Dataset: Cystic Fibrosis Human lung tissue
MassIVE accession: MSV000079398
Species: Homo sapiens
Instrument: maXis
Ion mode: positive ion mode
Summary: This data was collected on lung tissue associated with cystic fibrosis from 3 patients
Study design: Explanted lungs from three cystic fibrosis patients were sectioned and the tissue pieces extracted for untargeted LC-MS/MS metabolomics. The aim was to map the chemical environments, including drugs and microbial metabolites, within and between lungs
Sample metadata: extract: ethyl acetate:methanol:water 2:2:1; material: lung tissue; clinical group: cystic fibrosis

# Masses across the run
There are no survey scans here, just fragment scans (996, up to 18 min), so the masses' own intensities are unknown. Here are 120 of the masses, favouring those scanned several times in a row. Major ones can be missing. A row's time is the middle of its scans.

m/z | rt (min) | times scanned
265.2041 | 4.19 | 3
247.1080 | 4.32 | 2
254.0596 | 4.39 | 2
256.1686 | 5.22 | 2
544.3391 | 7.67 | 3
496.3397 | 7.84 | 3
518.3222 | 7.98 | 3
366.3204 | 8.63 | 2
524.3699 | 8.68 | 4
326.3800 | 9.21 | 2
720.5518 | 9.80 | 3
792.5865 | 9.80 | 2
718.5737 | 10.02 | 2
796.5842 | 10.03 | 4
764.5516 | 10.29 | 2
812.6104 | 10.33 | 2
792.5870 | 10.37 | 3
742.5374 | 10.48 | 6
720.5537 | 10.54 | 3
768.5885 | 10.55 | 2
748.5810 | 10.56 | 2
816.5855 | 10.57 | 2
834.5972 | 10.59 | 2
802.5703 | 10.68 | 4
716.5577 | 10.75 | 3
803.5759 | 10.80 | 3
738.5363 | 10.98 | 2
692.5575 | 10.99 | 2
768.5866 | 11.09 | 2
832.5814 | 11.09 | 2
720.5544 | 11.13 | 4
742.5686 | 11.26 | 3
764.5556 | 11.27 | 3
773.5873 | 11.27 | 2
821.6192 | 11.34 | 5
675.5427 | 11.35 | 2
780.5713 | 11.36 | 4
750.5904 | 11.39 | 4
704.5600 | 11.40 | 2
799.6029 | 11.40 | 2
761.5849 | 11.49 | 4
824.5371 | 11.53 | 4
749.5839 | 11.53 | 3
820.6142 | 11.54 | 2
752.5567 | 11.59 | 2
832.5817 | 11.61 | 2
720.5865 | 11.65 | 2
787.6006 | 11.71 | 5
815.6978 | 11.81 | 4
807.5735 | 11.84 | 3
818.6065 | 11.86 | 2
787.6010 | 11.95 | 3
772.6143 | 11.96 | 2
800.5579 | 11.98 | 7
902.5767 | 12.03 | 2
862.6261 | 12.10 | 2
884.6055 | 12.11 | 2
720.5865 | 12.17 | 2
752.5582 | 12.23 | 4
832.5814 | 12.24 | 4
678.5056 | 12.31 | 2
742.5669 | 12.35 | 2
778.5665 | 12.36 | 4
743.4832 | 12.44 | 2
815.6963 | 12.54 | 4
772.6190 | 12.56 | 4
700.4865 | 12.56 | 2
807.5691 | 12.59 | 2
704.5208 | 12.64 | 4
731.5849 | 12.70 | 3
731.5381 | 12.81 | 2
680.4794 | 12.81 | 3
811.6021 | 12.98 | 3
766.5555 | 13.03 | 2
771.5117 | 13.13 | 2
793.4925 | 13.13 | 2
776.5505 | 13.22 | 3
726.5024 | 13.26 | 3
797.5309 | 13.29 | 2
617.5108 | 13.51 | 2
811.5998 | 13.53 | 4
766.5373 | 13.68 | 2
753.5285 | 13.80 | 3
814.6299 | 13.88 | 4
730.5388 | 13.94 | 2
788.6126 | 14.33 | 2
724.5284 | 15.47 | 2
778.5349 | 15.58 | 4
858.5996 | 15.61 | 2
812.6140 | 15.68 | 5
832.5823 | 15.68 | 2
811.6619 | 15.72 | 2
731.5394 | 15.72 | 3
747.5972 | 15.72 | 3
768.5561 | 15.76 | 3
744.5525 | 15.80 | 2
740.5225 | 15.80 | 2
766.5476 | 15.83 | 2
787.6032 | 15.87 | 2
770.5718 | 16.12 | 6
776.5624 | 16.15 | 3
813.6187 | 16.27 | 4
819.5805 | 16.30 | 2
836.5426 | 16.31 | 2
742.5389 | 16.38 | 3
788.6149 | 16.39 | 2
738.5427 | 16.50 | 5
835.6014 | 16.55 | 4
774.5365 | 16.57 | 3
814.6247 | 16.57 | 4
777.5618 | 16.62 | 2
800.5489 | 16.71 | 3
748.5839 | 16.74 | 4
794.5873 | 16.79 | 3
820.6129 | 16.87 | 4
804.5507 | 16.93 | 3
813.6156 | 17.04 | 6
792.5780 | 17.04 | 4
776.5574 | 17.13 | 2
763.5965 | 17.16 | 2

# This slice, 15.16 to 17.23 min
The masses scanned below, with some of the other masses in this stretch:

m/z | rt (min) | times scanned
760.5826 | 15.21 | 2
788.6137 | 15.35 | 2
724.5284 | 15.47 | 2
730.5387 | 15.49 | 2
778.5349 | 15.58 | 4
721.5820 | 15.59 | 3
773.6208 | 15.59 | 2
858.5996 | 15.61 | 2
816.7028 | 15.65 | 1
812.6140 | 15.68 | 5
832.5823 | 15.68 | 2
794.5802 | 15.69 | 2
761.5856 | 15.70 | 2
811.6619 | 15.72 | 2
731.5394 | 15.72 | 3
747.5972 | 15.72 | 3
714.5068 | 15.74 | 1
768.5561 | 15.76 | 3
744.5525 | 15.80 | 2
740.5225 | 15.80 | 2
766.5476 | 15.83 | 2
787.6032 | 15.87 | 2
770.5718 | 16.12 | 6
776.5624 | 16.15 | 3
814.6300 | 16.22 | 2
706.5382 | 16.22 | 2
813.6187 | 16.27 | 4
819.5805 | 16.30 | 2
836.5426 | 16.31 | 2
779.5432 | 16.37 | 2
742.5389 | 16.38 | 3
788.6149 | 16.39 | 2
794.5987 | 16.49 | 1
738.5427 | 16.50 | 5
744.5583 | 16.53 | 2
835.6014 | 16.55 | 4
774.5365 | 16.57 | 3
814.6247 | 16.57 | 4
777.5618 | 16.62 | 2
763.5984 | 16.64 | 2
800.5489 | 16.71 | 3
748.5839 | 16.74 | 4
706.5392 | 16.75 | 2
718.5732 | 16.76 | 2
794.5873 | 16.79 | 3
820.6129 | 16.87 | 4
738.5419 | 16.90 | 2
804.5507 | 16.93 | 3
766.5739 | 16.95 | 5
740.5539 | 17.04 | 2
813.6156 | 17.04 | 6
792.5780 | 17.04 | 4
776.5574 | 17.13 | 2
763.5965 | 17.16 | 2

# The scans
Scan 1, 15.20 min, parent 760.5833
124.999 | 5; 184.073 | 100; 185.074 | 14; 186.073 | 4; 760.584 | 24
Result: Tentatively the lipid PC 34:1 (C42H82NO8P, [M+H]+). A better scan would help confirm this. Estimated probability 0.70.

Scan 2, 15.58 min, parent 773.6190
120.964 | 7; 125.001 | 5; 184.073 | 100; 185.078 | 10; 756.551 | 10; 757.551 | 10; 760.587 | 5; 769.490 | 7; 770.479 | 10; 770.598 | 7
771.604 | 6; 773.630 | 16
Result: Probably SM 38:2;O3, C43H85N2O7P, as [M+H]+. Estimated probability 0.82.

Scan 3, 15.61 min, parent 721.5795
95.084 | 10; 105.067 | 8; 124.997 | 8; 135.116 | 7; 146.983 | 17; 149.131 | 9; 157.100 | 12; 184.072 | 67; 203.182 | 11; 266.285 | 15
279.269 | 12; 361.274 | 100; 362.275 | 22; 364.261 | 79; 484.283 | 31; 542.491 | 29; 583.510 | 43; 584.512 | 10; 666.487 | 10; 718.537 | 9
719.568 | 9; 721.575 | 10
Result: No annotation.

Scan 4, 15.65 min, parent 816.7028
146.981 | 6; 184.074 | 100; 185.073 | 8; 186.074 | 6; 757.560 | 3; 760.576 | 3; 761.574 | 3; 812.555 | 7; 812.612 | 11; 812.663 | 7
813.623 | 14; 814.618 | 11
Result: Tentatively the lipid SM 42:1;O2 (C47H95N2O6P, [M+H]+). What was isolated is the M+1 isotope of that ion. Estimated probability 0.66.

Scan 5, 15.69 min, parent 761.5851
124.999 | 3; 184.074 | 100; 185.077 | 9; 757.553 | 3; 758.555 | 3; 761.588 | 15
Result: Probably PC 34:1, C42H82NO8P, as [M+H]+. What was isolated is the M+1 isotope of that ion. Estimated probability 0.77.

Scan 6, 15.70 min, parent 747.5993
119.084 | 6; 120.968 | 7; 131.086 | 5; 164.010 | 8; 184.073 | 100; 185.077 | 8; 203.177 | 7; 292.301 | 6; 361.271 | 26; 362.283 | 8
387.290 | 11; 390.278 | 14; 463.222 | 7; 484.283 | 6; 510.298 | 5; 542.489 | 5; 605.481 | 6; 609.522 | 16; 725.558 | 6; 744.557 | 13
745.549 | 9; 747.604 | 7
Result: Formula candidates: C41H84N2O7P+ 0.13.

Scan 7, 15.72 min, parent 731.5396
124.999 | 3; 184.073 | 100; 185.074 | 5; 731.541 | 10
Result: Best ion formula, uncertain: C39H76N2O8P+.

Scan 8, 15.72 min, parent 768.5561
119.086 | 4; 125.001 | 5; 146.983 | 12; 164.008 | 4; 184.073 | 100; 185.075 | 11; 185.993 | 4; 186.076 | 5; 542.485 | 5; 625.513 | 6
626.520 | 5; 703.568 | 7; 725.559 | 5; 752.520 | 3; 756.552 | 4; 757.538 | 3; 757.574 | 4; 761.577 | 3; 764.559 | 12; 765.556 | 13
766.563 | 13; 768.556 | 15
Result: Best ion formula, uncertain: C43H79NO8P+.

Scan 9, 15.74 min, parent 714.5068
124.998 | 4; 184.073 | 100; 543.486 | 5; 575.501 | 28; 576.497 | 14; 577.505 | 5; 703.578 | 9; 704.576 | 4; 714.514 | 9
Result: Best ion formula, uncertain: C37H74NNaO8P+. Another ion of the same compound would help confirm this. Estimated probability 0.87.
Peaks:
575.501: C35H68NaO4+ (loss of C2H6NO4P)

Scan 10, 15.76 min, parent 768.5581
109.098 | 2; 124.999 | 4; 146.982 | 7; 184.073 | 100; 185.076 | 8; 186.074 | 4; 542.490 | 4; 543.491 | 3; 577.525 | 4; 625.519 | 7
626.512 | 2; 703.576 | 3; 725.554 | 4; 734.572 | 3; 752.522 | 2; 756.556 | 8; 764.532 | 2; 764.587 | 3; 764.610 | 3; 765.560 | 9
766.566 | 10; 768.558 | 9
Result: Ion C43H79NO8P+, likely [M+H]+ of C43H78NO8P; structure open. Estimated probability 0.86.
Peaks:
542.490: C36H64NO2+
725.554: C42H78O7P+ (loss of HNCO)
768.558: precursor

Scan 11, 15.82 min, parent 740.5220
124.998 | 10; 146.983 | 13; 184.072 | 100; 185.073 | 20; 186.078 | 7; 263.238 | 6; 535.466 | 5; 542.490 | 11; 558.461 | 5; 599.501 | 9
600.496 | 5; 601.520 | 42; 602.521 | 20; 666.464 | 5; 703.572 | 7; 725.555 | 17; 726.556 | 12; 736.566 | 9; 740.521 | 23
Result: Best ion formula, uncertain: C41H75NO8P+. Estimated probability 0.72.
Peaks:
263.238: C18H31O+
558.461: C32H65NO4P+ (loss of C9H10O4)
599.501: C39H67O4+ (loss of C2H8NO4P)
601.520: C39H69O4+ (loss of C2H6NO4P)
740.521: precursor

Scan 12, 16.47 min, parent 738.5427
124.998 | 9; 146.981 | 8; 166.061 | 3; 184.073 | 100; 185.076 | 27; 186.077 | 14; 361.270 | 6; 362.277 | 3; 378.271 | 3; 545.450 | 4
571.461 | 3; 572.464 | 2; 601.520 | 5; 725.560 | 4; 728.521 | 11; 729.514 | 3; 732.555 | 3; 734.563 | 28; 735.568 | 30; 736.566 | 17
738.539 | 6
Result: Best ion formula, uncertain: C42H77NO7P+.

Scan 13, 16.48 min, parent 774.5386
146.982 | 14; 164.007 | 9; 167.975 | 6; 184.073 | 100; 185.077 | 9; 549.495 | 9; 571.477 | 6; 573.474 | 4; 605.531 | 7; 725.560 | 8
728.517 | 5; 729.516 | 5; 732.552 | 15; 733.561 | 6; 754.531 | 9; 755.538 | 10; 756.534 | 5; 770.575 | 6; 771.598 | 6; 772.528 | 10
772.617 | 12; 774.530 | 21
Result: Best ion formula, uncertain: C45H77NO7P+. A better scan would help confirm this. Estimated probability 0.64.
Peaks:
571.477: C37H63O4+
729.516: C44H74O6P+ (loss of CH3NO)
756.534: C45H75NO6P+ (loss of H2O)

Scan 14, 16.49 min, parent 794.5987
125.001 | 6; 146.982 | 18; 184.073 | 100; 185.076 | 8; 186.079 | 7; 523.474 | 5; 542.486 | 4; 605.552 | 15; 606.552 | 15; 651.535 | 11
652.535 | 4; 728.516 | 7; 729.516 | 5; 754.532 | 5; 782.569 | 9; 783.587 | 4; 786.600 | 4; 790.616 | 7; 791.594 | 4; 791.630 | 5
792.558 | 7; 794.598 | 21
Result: Ion C46H85NO7P+, likely [M+H]+ of C46H84NO7P; structure open. A better scan would help confirm this. Estimated probability 0.83.
Peaks:
523.474: C33H63O4+
605.552: C39H73O4+ (loss of C7H12NO3P)
794.598: precursor

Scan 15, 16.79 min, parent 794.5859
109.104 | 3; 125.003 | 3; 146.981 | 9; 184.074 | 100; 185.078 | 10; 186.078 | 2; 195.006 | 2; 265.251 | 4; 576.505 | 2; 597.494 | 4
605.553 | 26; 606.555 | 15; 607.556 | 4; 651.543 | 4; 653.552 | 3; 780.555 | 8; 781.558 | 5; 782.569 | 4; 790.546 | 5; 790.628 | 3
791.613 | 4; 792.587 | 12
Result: Best ion formula, uncertain: C42H83NO10P+. What was isolated is the M+2 isotope of that ion. Estimated probability 0.55.

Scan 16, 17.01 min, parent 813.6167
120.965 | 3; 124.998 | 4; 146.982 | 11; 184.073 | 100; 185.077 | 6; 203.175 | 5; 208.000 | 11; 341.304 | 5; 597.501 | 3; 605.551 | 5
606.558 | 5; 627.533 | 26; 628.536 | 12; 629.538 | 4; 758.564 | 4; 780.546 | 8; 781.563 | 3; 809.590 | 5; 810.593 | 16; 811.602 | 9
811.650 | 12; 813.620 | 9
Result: Tentatively the lipid PC 38:3 (C46H86NO8P, [M+H]+). What was isolated is the M+1 isotope of that ion. Estimated probability 0.62.

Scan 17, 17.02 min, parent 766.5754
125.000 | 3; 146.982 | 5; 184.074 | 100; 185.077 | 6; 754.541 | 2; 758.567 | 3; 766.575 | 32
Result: Best ion formula, uncertain: C44H81NO7P+. Estimated probability 0.87. Likely class: Glycerophospholipids.

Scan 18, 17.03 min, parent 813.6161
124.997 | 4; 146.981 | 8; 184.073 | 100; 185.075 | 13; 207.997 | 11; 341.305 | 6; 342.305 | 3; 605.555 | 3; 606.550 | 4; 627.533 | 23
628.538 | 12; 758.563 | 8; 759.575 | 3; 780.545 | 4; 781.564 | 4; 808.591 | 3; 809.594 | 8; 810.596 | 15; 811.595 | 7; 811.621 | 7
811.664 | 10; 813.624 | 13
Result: Probably PC 38:3, C46H86NO8P, as [M+H]+. What was isolated is the M+1 isotope of that ion. Estimated probability 0.72.

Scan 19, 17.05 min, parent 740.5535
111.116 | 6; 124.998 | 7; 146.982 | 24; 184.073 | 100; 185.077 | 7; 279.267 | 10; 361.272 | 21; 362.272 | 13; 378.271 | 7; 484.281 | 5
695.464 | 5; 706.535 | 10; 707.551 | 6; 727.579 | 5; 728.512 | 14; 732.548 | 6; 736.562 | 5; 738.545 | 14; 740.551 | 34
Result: Tentatively the lipid PC O-34:4 (C42H78NO7P, [M+H]+). A better scan would help confirm this. Estimated probability 0.59.
Peaks:
111.116: C8H15+
279.267: C19H35O+
361.272: C23H37O3+
484.281: C25H43NO6P+

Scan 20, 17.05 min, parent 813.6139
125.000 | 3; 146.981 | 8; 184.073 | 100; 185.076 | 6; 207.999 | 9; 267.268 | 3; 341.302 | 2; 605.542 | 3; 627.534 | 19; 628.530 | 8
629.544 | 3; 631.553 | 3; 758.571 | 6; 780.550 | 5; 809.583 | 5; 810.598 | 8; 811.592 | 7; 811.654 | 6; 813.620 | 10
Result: Probably PC 38:3, C46H86NO8P, as [M+H]+. What was isolated is the M+1 isotope of that ion. Estimated probability 0.75.

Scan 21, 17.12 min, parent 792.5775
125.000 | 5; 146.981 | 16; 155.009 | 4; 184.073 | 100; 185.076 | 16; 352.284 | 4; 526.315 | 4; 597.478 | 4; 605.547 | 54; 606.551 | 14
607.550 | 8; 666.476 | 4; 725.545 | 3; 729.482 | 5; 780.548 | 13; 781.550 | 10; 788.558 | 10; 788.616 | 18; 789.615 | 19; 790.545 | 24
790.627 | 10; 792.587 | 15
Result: Ion C42H83NO10P+, likely [M+H]+ of C42H82NO10P; structure open. A better scan would help confirm this. Estimated probability 0.73.
Peaks:
352.284: C21H38NO3+

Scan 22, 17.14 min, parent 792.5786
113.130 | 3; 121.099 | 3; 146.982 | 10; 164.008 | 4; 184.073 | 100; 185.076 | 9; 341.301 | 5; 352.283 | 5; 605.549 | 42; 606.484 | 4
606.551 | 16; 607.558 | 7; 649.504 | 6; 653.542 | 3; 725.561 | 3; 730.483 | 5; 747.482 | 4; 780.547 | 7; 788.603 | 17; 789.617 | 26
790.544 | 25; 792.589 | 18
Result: Ion C42H83NO10P+, likely [M+H]+ of C42H82NO10P; structure open. A better scan would help confirm this. Estimated probability 0.73.
Peaks:
352.283: C21H38NO3+
605.549: C39H73O4+ (loss of C3H10NO6P)
649.504: C39H69O7+

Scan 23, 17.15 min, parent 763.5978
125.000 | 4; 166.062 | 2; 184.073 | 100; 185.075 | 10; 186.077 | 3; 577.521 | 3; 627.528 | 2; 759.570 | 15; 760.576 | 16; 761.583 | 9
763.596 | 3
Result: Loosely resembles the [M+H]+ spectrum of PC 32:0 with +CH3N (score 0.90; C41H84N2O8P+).

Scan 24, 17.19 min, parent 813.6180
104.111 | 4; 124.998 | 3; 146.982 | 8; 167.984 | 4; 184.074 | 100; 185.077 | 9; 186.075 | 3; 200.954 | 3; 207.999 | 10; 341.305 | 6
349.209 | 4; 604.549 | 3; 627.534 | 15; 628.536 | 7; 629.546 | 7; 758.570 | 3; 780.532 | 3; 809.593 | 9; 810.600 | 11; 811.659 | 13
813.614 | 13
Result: Tentatively the lipid PC 38:3 (C46H86NO8P, [M+H]+). What was isolated is the M+1 isotope of that ion. Estimated probability 0.63.

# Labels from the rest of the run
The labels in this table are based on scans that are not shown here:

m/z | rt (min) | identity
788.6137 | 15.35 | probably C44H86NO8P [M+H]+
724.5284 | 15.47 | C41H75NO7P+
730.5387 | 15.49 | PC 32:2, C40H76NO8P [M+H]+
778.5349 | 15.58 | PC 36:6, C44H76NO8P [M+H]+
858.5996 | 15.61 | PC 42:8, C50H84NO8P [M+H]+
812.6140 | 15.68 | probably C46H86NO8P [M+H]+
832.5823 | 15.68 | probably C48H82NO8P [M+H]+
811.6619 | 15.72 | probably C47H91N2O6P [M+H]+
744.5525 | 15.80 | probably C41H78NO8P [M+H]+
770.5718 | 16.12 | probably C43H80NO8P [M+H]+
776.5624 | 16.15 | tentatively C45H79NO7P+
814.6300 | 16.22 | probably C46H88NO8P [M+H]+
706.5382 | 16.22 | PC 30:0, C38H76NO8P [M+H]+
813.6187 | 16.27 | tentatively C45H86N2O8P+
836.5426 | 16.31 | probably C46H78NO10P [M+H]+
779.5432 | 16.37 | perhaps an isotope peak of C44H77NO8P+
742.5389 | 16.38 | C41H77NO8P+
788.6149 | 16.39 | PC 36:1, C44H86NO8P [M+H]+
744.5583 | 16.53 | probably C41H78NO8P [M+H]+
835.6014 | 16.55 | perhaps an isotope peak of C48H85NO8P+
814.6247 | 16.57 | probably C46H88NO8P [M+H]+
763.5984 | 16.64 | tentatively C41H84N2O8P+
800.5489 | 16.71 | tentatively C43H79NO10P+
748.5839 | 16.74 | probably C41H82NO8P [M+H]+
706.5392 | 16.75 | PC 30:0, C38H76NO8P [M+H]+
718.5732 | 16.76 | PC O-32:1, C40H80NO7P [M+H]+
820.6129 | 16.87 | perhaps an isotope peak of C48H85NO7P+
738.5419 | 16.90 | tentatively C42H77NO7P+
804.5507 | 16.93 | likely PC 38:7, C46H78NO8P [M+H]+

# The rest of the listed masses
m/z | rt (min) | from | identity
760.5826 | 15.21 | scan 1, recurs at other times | tentatively PC 34:1, C42H82NO8P [M+H]+ (perhaps background, or a peak's tail)
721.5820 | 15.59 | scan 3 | unknown
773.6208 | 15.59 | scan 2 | likely SM 38:2;O3, C43H85N2O7P [M+H]+
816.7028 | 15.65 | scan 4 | perhaps an isotope peak of C47H96N2O6P+
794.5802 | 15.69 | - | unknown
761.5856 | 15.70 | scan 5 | perhaps an isotope peak of C42H83NO8P+
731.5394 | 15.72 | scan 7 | tentatively C39H76N2O8P+
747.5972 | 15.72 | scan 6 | unknown
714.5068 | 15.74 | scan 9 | tentatively C37H74NNaO8P+
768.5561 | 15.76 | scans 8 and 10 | probably C43H78NO8P [M+H]+
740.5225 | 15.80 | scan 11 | tentatively C41H75NO8P+
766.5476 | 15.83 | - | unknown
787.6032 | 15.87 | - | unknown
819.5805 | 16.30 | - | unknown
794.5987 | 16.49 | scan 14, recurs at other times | probably C46H84NO7P [M+H]+ (perhaps background, or a peak's tail)
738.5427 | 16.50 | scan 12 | tentatively C42H77NO7P+
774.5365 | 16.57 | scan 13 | tentatively C45H77NO7P+
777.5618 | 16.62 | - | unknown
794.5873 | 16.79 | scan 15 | perhaps an isotope peak of C42H83NO10P+
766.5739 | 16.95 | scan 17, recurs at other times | tentatively C44H81NO7P+ (perhaps background, or a peak's tail)
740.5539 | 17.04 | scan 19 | tentatively PC O-34:4, C42H78NO7P [M+H]+
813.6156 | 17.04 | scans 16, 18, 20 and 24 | perhaps an isotope peak of C46H87NO8P+
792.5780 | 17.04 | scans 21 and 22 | probably C42H82NO10P [M+H]+
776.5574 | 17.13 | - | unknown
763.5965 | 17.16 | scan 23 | unknown